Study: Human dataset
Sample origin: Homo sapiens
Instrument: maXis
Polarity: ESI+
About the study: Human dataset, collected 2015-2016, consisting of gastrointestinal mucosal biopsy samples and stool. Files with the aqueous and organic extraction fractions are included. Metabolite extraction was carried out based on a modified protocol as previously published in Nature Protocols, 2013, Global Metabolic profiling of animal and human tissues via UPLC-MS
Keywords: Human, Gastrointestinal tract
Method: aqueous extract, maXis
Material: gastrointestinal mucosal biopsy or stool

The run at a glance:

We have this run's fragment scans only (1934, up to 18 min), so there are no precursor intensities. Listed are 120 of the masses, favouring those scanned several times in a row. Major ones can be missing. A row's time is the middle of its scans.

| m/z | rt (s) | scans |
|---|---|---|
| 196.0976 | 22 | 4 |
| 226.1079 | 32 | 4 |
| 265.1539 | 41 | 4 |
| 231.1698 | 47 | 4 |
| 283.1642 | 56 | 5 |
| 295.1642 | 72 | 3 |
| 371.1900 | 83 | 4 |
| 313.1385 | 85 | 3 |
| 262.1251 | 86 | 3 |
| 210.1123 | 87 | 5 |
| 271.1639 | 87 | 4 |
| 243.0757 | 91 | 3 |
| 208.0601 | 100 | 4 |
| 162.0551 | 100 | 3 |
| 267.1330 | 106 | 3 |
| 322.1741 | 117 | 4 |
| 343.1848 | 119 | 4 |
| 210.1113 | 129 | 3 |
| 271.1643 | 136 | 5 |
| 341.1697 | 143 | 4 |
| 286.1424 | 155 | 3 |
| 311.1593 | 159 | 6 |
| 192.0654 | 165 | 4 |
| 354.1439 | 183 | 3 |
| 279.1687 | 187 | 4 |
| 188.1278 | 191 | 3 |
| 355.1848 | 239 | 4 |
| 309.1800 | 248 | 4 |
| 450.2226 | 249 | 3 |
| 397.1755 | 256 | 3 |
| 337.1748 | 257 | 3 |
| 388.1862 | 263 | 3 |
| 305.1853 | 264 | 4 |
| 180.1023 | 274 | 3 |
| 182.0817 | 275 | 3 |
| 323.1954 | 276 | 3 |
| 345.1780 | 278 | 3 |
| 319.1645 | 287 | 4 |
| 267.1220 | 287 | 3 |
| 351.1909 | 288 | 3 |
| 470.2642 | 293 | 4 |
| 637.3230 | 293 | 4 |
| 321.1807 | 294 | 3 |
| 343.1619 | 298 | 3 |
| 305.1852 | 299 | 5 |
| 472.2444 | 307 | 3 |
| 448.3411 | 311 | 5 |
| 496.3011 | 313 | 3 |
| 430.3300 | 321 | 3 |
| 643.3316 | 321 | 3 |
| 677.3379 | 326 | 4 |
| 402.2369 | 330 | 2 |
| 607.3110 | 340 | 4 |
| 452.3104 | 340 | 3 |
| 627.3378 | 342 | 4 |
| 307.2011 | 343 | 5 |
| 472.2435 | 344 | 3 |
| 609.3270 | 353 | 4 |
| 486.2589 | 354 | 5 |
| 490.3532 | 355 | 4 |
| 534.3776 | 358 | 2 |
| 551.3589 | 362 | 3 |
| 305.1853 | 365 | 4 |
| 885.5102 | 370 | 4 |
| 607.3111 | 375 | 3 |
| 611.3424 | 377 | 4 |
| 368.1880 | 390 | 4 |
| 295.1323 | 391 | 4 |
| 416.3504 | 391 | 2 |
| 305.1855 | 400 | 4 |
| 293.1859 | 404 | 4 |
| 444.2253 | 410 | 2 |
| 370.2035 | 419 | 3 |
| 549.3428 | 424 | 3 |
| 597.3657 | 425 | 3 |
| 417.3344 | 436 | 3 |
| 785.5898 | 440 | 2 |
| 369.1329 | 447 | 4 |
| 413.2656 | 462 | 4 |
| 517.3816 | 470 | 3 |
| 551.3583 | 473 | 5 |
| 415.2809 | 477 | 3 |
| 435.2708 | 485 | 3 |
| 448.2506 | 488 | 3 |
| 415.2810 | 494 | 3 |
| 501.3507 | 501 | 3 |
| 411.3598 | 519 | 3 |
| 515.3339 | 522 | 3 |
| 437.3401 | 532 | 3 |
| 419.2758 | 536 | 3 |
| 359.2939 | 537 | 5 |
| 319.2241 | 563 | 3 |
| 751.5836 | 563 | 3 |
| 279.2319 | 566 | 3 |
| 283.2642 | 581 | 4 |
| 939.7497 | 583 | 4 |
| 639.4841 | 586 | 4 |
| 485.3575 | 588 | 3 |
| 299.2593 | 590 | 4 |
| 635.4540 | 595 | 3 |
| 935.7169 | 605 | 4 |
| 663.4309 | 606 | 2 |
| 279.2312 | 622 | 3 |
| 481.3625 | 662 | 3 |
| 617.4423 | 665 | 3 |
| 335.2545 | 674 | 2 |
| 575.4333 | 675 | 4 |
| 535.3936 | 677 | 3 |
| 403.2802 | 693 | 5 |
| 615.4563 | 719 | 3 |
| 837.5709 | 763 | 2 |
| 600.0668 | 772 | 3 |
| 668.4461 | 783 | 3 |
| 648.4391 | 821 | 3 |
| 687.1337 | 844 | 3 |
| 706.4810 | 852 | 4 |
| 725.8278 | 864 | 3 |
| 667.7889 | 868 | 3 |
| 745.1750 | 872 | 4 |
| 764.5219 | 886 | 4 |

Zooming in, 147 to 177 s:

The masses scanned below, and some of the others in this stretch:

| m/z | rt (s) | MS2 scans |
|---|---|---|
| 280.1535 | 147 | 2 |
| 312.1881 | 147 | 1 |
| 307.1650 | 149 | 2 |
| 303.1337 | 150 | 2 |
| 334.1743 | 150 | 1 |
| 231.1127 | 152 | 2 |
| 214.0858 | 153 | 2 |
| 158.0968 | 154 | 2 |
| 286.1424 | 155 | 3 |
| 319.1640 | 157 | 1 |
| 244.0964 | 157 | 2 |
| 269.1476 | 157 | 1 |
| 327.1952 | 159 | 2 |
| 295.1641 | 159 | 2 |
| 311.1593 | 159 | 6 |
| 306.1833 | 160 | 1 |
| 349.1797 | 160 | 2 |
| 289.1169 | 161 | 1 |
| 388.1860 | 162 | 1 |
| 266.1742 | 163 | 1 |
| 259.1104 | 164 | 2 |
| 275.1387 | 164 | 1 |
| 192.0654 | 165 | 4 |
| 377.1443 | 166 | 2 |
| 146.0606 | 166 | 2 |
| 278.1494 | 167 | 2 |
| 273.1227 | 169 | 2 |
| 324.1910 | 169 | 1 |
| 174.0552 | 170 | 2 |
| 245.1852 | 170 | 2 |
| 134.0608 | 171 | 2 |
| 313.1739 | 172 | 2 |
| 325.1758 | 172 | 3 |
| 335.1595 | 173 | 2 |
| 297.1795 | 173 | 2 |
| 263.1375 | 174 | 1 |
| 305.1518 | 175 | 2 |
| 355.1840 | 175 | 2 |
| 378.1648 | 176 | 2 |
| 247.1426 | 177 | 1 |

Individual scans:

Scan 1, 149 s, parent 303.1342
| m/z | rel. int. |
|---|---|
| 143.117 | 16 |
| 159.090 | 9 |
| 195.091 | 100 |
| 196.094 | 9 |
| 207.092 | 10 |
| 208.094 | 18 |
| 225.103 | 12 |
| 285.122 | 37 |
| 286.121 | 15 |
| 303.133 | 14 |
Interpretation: Ion C16H19N2O4+, likely [M+H]+ of C16H18N2O4; structure open. A better scan would help confirm this. Estimated probability 0.76.
Peak assignments: 195.091: C13H11N2+; 207.092: C14H11N2+; 225.103: C14H13N2O+ (C2H6O3 lost); 285.122: C16H17N2O3+ (H2O lost); 303.133: C16H19N2O4+ precursor

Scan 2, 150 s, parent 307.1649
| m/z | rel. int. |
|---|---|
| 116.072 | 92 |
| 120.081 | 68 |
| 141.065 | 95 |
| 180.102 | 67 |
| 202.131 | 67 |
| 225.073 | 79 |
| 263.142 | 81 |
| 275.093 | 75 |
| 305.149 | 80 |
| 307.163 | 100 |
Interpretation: Tentative composition C16H23N2O4+.

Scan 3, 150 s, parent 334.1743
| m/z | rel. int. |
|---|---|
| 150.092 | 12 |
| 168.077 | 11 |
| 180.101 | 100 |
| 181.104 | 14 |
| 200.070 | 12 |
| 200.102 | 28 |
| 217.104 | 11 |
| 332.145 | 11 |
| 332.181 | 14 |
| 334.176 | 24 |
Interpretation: Formula candidates: C17H24N3O4+ 0.08. Low-mass fragments fit 150.092 C9H12NO+.

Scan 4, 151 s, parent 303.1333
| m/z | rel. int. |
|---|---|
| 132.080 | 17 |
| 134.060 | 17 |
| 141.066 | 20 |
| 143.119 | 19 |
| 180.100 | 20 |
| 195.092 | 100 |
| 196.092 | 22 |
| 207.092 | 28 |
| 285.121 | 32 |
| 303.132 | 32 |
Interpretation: Ion C16H19N2O4+, likely [M+H]+ of C16H18N2O4; structure open.

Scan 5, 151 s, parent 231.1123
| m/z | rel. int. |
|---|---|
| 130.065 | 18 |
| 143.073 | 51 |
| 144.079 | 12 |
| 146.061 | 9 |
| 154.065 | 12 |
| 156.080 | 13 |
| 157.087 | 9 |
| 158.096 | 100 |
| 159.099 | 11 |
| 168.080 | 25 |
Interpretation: C13H14N2O2, seen as [M+H]+. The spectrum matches Tetrahydroharman-3-carboxylic acid, CC1NC(C(=O)O)Cc2c1[nH]c1ccccc21 (MSI level 2).
Peak assignments: 130.065: C9H8N+ indolylmethyl (quinolinium); 143.073: C10H9N+•; 146.061: C9H8NO+ (C4H7NO lost); 154.065: C11H8N+ (C2H7NO2 lost); 156.080: C11H10N+ (C2H5NO2 lost); 158.096: C11H12N+ (C2H3NO2 lost); 168.080: C12H10N+ (CH5NO2 lost)

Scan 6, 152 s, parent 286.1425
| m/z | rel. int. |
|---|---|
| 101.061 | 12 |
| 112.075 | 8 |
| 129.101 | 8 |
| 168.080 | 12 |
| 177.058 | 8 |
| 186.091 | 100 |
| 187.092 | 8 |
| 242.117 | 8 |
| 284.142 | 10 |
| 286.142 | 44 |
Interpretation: Ion C17H20NO3+, likely [M+H]+ of C17H19NO3; structure open. Estimated probability 0.74.
Peak assignments: 101.061: C5H9O2+; 112.075: C6H10NO+; 168.080: C12H10N+; 186.091: C12H12NO+; 242.117: C15H16NO2+ (C2H4O lost); 286.142: C17H20NO3+ precursor

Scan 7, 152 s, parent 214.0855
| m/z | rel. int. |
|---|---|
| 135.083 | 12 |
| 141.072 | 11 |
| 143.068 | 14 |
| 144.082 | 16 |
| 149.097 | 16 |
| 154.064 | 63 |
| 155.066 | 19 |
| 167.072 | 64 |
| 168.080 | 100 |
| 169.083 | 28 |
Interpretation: Comes out with scan 5, and together they fit one molecule, C13H14N2O2, as [M+H]+ there and [M+H-NH3]+ here. That would make the ion C13H12NO2+.
Ranked candidates for C13H11NO2 [M+H]+: 2,3-dihydro-1H-cyclopenta[b]quinoline-9-carboxylic acid, O=C(O)c1c2c(nc3ccccc13)CCC2: 14%; other: 86%
Peak assignments: 144.082: C10H10N+ (C3H2O2 lost); 154.064: C11H8N+ (C2H4O2 lost); 167.072: C12H9N+•; 168.080: C12H10N+ (CH2O2 lost)

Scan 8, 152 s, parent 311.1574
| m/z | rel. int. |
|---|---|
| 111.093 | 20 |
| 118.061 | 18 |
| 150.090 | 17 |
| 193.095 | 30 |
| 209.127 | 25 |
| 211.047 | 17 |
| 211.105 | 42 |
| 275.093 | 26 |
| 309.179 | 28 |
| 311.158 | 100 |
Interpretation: Tentative composition C15H23N2O5+. A better scan would help confirm this.

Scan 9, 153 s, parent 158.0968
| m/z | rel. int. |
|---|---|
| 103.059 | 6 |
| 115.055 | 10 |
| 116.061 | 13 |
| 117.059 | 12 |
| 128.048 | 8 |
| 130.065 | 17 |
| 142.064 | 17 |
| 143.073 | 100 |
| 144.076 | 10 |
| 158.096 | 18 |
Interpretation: Ion C11H12N+, likely [M+H]+ of C11H11N; structure open. A better scan would help confirm this. Estimated probability 0.84.
Ranked candidates for C11H11N [M+H]+: 2,6-Dimethylquinoline, Cc1ccc2nc(C)ccc2c1: 8%; 4,8-Dimethylquinoline, Cc1ccnc2c(C)cccc12: 4%; other: 88%
Peak assignments: 115.055: C9H7+ (C2H5N lost); 116.061: C9H8+•; 130.065: C9H8N+ (C2H4 lost); 142.064: C10H8N+ (CH4 lost); 143.073: C10H9N+•; 158.096: C11H12N+ precursor

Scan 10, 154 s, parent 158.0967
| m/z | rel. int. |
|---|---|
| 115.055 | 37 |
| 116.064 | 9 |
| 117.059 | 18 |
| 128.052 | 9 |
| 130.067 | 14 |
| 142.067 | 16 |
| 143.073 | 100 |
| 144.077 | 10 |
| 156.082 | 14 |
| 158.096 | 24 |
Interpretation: Ion C11H12N+, likely [M+H]+ of C11H11N; structure open. A better scan would help confirm this. Estimated probability 0.88.
Ranked candidates for C11H11N [M+H]+: 2,6-Dimethylquinoline, Cc1ccc2nc(C)ccc2c1: 23%; other: 77%
Peak assignments: 115.055: C9H7+ (C2H5N lost); 143.073: C10H9N+•; 158.096: C11H12N+ precursor

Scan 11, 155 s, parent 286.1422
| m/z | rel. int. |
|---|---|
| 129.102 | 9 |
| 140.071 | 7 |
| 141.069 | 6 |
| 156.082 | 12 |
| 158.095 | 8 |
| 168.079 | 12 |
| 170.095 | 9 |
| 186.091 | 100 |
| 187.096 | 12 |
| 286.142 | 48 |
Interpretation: Ion C17H20NO3+, likely [M+H]+ of C17H19NO3; structure open. Estimated probability 0.74.
Peak assignments: 140.071: C7H10NO2+; 141.069: C11H9+; 156.082: C11H10N+; 168.079: C9H12O3+•; 170.095: C12H12N+; 186.091: C12H12NO+; 286.142: C17H20NO3+ precursor

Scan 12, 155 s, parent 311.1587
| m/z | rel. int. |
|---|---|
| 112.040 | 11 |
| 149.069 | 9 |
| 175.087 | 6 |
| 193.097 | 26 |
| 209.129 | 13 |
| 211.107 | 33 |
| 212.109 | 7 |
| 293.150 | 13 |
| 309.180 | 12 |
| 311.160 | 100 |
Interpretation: Ion C15H23N2O5+, likely [M+H]+ of C15H22N2O5; structure open. A better scan would help confirm this. Estimated probability 0.76.
Peak assignments: 112.040: C5H6NO2+; 175.087: C10H11N2O+; 193.097: C10H13N2O2+; 209.129: C11H17N2O2+; 211.107: C10H15N2O3+; 293.150: C15H21N2O4+ (H2O lost); 311.160: C15H23N2O5+ precursor

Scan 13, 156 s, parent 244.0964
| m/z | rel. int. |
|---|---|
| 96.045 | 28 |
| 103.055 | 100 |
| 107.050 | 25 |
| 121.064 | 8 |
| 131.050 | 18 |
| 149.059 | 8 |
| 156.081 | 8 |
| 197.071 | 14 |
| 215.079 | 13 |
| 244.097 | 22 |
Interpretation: Ion C14H14NO3+, likely [M+H]+ of C14H13NO3; structure open. Estimated probability 0.81.
Peak assignments: 96.045: C5H6NO+; 103.055: C8H7+; 107.050: C7H7O+; 121.064: C8H9O+; 131.050: C9H7O+; 149.059: C9H9O2+ (C5H5NO lost); 156.081: C11H10N+ (C3H4O3 lost); 244.097: C14H14NO3+ precursor

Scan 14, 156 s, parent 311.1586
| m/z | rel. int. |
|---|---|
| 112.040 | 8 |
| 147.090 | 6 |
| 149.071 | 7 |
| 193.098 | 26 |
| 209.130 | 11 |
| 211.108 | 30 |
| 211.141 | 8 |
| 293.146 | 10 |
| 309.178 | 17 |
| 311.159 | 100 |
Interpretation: Ion C15H23N2O5+, likely [M+H]+ of C15H22N2O5; structure open. A better scan would help confirm this. Estimated probability 0.76.
Peak assignments: 112.040: C5H6NO2+; 149.071: C8H9N2O+; 193.098: C10H13N2O2+; 211.108: C10H15N2O3+; 311.159: C15H23N2O5+ precursor

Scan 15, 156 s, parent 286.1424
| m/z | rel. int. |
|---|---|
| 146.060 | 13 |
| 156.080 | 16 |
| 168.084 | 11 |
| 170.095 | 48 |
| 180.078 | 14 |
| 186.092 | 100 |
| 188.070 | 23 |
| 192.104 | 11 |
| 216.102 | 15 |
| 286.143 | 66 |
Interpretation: Ion C17H20NO3+, likely [M+H]+ of C17H19NO3; structure open. Estimated probability 0.81.
Peak assignments: 146.060: C9H8NO+; 156.080: C11H10N+; 170.095: C12H12N+; 180.078: C10H12O3+•; 186.092: C12H12NO+; 188.070: C11H10NO2+ (C6H10O lost); 216.102: C13H14NO2+ (C4H6O lost); 286.143: C17H20NO3+ precursor

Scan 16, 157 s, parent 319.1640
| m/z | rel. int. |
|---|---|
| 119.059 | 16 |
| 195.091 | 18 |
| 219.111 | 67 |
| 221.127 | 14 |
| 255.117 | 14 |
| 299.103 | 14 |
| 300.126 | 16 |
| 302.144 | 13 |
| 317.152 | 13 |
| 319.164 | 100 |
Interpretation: Tentative composition C17H23N2O4+. A better scan would help confirm this.

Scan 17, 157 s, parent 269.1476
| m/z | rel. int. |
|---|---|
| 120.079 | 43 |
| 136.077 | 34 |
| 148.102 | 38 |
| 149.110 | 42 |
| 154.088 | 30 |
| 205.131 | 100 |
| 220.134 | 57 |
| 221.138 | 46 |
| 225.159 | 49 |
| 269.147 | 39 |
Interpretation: Neutral losses: CO2 to 225.159, CH2O2 + H2O to 205.131.

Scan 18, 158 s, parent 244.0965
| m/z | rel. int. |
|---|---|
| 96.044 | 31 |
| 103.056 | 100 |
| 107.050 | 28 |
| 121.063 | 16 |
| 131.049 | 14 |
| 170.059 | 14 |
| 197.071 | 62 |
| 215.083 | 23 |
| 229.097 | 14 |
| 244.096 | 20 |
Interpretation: Ion C14H14NO3+, likely [M+H]+ of C14H13NO3; structure open. Much of the strong signal is not assigned to this ion.

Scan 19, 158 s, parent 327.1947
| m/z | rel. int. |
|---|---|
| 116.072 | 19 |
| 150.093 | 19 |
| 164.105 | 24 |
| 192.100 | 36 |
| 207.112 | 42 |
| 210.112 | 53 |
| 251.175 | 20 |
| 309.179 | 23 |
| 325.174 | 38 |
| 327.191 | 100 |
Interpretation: Low-mass fragments fit 116.072 C5H10NO2+.

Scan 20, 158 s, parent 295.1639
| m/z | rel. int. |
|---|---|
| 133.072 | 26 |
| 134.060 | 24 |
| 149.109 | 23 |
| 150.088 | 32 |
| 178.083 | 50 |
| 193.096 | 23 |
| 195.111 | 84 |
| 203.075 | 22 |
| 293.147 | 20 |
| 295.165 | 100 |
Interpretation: Tentative composition C15H23N2O4+. A better scan would help confirm this.

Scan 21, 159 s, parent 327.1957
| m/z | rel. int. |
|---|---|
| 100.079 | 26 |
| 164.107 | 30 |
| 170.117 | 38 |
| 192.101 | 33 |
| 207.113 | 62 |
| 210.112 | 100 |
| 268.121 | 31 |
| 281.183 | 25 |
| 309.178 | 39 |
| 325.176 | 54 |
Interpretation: Neutral losses: C3H9N to 268.121.

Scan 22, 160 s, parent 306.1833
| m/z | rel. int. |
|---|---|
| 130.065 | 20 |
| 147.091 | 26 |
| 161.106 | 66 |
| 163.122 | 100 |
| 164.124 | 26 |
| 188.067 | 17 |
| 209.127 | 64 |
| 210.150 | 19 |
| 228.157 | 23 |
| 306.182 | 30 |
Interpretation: Formula candidates: C13H28N3O3S+ 0.33. Low-mass fragments fit 130.065 C9H8N+.

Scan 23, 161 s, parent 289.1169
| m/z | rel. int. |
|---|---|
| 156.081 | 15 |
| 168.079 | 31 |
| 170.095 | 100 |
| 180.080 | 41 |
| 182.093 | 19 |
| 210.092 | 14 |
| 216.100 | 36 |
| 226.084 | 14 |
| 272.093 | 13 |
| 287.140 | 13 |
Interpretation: Ion C15H17N2O4+, likely [M+H]+ of C15H16N2O4; structure open. Estimated probability 0.94.
Ranked candidates for C15H16N2O4 [M+H]+: O=C(O)CCC1NC(C(=O)O)Cc2c1[nH]c1ccccc21: 49%; O=C(O)CCC1(C(=O)O)NCCc2c1[nH]c1ccccc21: 9%; other: 42%
Peak assignments: 156.081: C11H10N+; 168.079: C9H12O3+•; 180.080: C13H10N+; 182.093: C10H14O3+•; 210.092: C14H12NO+ (CH5NO3 lost); 272.093: C15H14NO4+ (NH3 lost)

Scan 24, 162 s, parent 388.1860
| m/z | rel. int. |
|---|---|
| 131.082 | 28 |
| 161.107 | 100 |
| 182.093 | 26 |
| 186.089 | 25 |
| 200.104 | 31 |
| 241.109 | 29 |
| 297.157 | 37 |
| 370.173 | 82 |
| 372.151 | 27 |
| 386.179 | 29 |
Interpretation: Low-mass fragments fit 161.107 C10H13N2+.

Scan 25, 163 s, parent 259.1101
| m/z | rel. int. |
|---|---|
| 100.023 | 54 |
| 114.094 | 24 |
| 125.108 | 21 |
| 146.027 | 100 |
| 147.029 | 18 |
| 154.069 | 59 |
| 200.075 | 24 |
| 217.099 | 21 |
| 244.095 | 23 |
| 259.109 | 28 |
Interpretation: Tentative composition C11H19N2O3S+. Estimated probability 0.59.
Peak assignments: 100.023: C4H6NS+; 125.108: C7H13N2+; 146.027: C5H8NO2S+; 154.069: C8H12NS+; 200.075: C9H14NO2S+ (C2H5NO lost); 259.109: C11H19N2O3S+ precursor

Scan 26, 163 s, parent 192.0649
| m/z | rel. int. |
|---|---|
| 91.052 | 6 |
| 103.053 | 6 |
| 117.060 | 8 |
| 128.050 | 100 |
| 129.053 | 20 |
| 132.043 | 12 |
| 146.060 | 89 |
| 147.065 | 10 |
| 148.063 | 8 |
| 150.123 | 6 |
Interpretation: Composition C10H10NO3+; not identified further. Another ion of the same compound would help confirm this. Estimated probability 0.94.
Peak assignments: 128.050: C9H6N+ (CH2O2 + H2O lost); 146.060: C9H8NO+ (CH2O2 lost)

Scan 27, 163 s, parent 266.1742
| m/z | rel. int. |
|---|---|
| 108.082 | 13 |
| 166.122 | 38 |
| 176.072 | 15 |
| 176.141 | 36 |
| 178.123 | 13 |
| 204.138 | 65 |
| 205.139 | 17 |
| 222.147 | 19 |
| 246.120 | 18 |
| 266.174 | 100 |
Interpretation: Ion C15H24NO3+, likely [M+H]+ of C15H23NO3; structure open.

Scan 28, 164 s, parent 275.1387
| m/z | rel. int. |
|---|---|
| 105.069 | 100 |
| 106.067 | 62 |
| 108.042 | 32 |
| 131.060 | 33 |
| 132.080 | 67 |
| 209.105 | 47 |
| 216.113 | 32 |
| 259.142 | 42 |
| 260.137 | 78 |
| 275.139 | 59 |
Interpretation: Tentative composition C15H19N2O3+. A better scan would help confirm this. Much of the strong signal is not assigned to this ion.

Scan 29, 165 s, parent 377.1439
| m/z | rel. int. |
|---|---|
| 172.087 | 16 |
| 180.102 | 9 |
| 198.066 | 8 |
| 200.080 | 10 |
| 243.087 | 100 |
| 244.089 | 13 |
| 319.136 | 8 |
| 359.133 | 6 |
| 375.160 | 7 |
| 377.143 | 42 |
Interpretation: Likely Riboflavin, Cc1cc2nc3c(=O)[nH]c(=O)nc-3n(CC(O)C(O)C(O)CO)c2cc1C (C17H20N4O6, [M+H]+). Estimated probability 0.72. Class: Pteridines and derivatives.
Ranked candidates for C17H20N4O6 [M+H]+: Riboflavin, Cc1cc2nc3c(=O)[nH]c(=O)nc-3n(CC(O)C(O)C(O)CO)c2cc1C: 72%; Cc1cc2nc(-c3nnco3)c(=O)n(CC(O)C(O)C(O)CO)c2cc1C: 7%; Cc1cc2nc3[nH]c(=O)n(CC(O)C(O)C(O)CO)c(=O)c3nc2cc1C: 6%; Cc1cccc2c1nc1c(=O)n(C)c(=O)nc-1n2CC(O)C(O)C(O)CO: 5%; other: 10%
Peak assignments: 172.087: C10H10N3+; 180.102: C10H14NO2+; 198.066: C11H8N3O+; 359.133: C17H19N4O5+ (H2O lost); 377.143: C17H21N4O6+ precursor

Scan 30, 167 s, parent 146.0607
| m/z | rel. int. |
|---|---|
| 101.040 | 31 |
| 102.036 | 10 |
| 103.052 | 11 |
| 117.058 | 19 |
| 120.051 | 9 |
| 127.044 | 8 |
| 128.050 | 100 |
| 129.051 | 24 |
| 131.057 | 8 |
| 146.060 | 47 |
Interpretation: Composition C9H8NO+; not identified further. A better scan would help confirm this. Estimated probability 0.96.
Peak assignments: 117.058: C8H7N+•; 128.050: C9H6N+ (H2O lost); 146.060: C9H8NO+ precursor

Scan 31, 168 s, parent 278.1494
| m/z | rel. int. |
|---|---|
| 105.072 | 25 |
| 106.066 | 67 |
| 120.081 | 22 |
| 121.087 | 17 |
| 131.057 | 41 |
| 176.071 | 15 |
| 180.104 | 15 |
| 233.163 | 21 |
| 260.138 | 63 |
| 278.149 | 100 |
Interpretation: Tentative composition C14H20N3O3+. Estimated probability 0.77.
Peak assignments: 106.066: C7H8N+; 120.081: C8H10N+; 121.087: C8H11N+•; 176.071: C10H10NO2+; 260.138: C14H18N3O2+ (H2O lost); 278.149: C14H20N3O3+ precursor

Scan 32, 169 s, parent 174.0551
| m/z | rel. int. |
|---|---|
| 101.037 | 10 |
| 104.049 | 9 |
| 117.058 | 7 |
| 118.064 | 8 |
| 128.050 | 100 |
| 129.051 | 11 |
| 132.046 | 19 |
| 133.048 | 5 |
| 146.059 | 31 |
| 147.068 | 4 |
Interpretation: Tentative composition C10H8NO2+. Another ion of the same compound would help confirm this. Estimated probability 0.83.
Peak assignments: 104.049: C7H6N+ (C3H2O2 lost); 128.050: C9H6N+ (CH2O2 lost); 146.059: C9H8NO+ (CO lost)

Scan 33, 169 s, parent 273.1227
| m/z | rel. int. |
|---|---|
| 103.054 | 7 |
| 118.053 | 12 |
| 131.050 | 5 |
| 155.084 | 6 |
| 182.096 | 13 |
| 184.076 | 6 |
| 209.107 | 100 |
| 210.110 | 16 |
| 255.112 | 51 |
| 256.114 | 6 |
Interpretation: Ion C15H17N2O3+, likely [M+H]+ of C15H16N2O3; structure open. Estimated probability 0.98. Class: Carboxylic acids and derivatives.
Peak assignments: 103.054: C8H7+; 118.053: C7H6N2+•; 131.050: C9H7O+; 182.096: C13H12N+ (C2H5NO3 lost); 184.076: C12H10NO+ (C3H7NO2 lost); 209.107: C14H13N2+ (CH2O2 + H2O lost); 255.112: C15H15N2O2+ (H2O lost)

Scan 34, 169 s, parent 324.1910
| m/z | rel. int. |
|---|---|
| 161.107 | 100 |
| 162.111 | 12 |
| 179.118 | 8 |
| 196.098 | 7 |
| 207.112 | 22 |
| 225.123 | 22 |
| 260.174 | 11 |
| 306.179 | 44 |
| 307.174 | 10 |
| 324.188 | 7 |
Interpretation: Tentative composition C16H26N3O4+. Estimated probability 0.68.
Peak assignments: 161.107: C10H13N2+; 179.118: C10H15N2O+; 196.098: C10H14NO3+; 207.112: C11H15N2O2+; 225.123: C11H17N2O3+ (C5H9NO lost); 306.179: C16H24N3O3+ (H2O lost)

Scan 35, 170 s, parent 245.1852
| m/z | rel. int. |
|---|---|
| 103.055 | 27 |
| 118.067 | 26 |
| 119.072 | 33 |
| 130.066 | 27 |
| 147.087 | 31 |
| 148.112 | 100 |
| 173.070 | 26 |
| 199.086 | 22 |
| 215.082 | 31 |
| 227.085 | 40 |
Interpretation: Tentative composition C12H25N2O3+. The call may need more than this one scan. Much of the strong signal is not assigned to this ion.

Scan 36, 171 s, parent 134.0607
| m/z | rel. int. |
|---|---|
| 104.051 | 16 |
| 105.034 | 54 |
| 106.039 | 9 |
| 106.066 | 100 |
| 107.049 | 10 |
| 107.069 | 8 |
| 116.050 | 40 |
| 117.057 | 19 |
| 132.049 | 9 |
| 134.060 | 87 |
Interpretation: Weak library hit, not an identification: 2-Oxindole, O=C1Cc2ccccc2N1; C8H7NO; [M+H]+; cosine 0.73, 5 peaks. Neutral losses: H2O to 116.050, CO to 106.066, CH2O to 104.051. Low-mass fragments fit 116.050 C8H6N+, 106.066 C7H8N+.

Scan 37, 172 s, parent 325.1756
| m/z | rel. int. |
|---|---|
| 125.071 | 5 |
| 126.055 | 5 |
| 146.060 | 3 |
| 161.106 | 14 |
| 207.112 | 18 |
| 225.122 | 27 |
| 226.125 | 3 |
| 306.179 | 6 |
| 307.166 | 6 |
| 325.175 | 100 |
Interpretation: Tentative composition C16H25N2O5+. A better scan would help confirm this. Estimated probability 0.73.
Peak assignments: 125.071: C6H9N2O+; 126.055: C6H8NO2+; 146.060: C9H8NO+; 161.106: C10H13N2+; 207.112: C11H15N2O2+; 225.122: C11H17N2O3+; 307.166: C16H23N2O4+ (H2O lost); 325.175: C16H25N2O5+ precursor

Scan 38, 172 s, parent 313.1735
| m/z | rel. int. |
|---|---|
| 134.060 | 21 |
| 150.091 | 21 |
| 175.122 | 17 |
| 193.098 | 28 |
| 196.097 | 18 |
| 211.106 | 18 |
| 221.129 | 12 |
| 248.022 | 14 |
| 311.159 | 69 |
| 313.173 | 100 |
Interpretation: Formula candidates: C15H25N2O5+ 0.44.

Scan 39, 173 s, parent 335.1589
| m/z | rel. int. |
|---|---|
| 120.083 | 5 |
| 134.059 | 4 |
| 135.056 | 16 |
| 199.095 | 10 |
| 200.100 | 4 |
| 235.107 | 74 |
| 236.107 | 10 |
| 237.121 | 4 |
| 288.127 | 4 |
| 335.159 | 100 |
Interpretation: Ion C17H23N2O5+, likely [M+H]+ of C17H22N2O5; structure open. A better scan would help confirm this. Estimated probability 0.77.
Peak assignments: 134.059: C8H8NO+; 135.056: C7H7N2O+; 235.107: C12H15N2O3+; 236.107: C16H14NO+; 335.159: C17H23N2O5+ precursor

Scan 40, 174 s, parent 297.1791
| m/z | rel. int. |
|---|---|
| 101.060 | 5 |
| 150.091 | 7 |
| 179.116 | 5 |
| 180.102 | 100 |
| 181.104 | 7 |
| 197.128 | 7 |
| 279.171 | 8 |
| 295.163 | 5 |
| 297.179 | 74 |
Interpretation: Tentative composition C15H25N2O4+. Estimated probability 0.58.
Peak assignments: 101.060: C5H9O2+; 150.091: C9H12NO+; 180.102: C10H14NO2+; 197.128: C10H17N2O2+; 279.171: C15H23N2O3+ (H2O lost); 297.179: C15H25N2O4+ precursor

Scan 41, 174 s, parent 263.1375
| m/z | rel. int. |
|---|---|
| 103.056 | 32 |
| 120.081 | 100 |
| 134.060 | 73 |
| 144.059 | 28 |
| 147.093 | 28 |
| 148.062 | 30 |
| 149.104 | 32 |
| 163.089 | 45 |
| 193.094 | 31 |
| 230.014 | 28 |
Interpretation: Tentative composition C14H19N2O3+. Much of the strong signal is not assigned to this ion.

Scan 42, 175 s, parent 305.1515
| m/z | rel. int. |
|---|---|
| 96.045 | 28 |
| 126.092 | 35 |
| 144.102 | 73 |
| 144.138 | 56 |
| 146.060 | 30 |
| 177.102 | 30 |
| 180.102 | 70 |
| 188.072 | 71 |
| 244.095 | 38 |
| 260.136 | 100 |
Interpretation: Low-mass fragments fit 126.092 C7H12NO+.

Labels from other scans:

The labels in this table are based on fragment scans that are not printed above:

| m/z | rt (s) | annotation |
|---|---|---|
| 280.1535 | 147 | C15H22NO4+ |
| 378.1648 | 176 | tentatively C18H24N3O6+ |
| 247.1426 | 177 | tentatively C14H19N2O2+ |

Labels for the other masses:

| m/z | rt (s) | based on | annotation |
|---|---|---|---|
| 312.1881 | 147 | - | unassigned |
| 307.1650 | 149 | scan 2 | tentatively C16H23N2O4+ |
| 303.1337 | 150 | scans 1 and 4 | probably C16H18N2O4 [M+H]+ |
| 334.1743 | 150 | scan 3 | unassigned |
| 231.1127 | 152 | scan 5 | putatively Tetrahydroharman-3-carboxylic acid, C13H14N2O2 [M+H]+ |
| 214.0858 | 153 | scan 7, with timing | probably [M+H-NH3]+ of the molecule that gives 231.1127 (putatively Tetrahydroharman-3-carboxylic acid) |
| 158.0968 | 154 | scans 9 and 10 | probably C11H11N [M+H]+ |
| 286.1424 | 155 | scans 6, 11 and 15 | probably C17H19NO3 [M+H]+ |
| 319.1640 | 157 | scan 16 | tentatively C17H23N2O4+ |
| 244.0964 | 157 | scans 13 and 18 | probably C14H13NO3 [M+H]+ |
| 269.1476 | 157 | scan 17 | unassigned |
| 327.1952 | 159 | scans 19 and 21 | unassigned |
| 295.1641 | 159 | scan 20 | tentatively C15H23N2O4+ |
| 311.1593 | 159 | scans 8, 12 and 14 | probably C15H22N2O5 [M+H]+ |
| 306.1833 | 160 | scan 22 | unassigned |
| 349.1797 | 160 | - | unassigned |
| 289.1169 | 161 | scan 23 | probably C15H16N2O4 [M+H]+ |
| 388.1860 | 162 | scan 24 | unassigned |
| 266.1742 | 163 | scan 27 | probably C15H23NO3 [M+H]+ |
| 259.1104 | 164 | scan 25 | tentatively C11H19N2O3S+ |
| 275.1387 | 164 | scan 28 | tentatively C15H19N2O3+ (the spectrum may be mixed) |
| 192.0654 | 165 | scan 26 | probably C10H10NO3+ |
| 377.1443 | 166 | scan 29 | likely Riboflavin, C17H20N4O6 [M+H]+ |
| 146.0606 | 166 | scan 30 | probably C9H8NO+ |
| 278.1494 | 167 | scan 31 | tentatively C14H20N3O3+ |
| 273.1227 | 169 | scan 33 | probably C15H16N2O3 [M+H]+ |
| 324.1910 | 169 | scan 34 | tentatively C16H26N3O4+ |
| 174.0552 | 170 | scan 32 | tentatively C10H8NO2+ |
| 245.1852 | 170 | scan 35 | tentatively C12H25N2O3+ (the spectrum may be mixed) |
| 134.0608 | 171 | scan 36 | unassigned |
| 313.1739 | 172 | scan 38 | unassigned |
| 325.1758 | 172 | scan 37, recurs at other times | tentatively C16H25N2O5+ (perhaps background, or a peak's tail) |
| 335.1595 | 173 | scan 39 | probably C17H22N2O5 [M+H]+ |
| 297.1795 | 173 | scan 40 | tentatively C15H25N2O4+ |
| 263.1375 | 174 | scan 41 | tentatively C14H19N2O3+ (the spectrum may be mixed) |
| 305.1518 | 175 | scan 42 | unassigned |
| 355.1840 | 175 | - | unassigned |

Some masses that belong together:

- At 152 s, 2 masses probably come from one molecule, putatively Tetrahydroharman-3-carboxylic acid (C13H14N2O2): 231.1127 [M+H]+ and 214.0858 [M+H-NH3]+.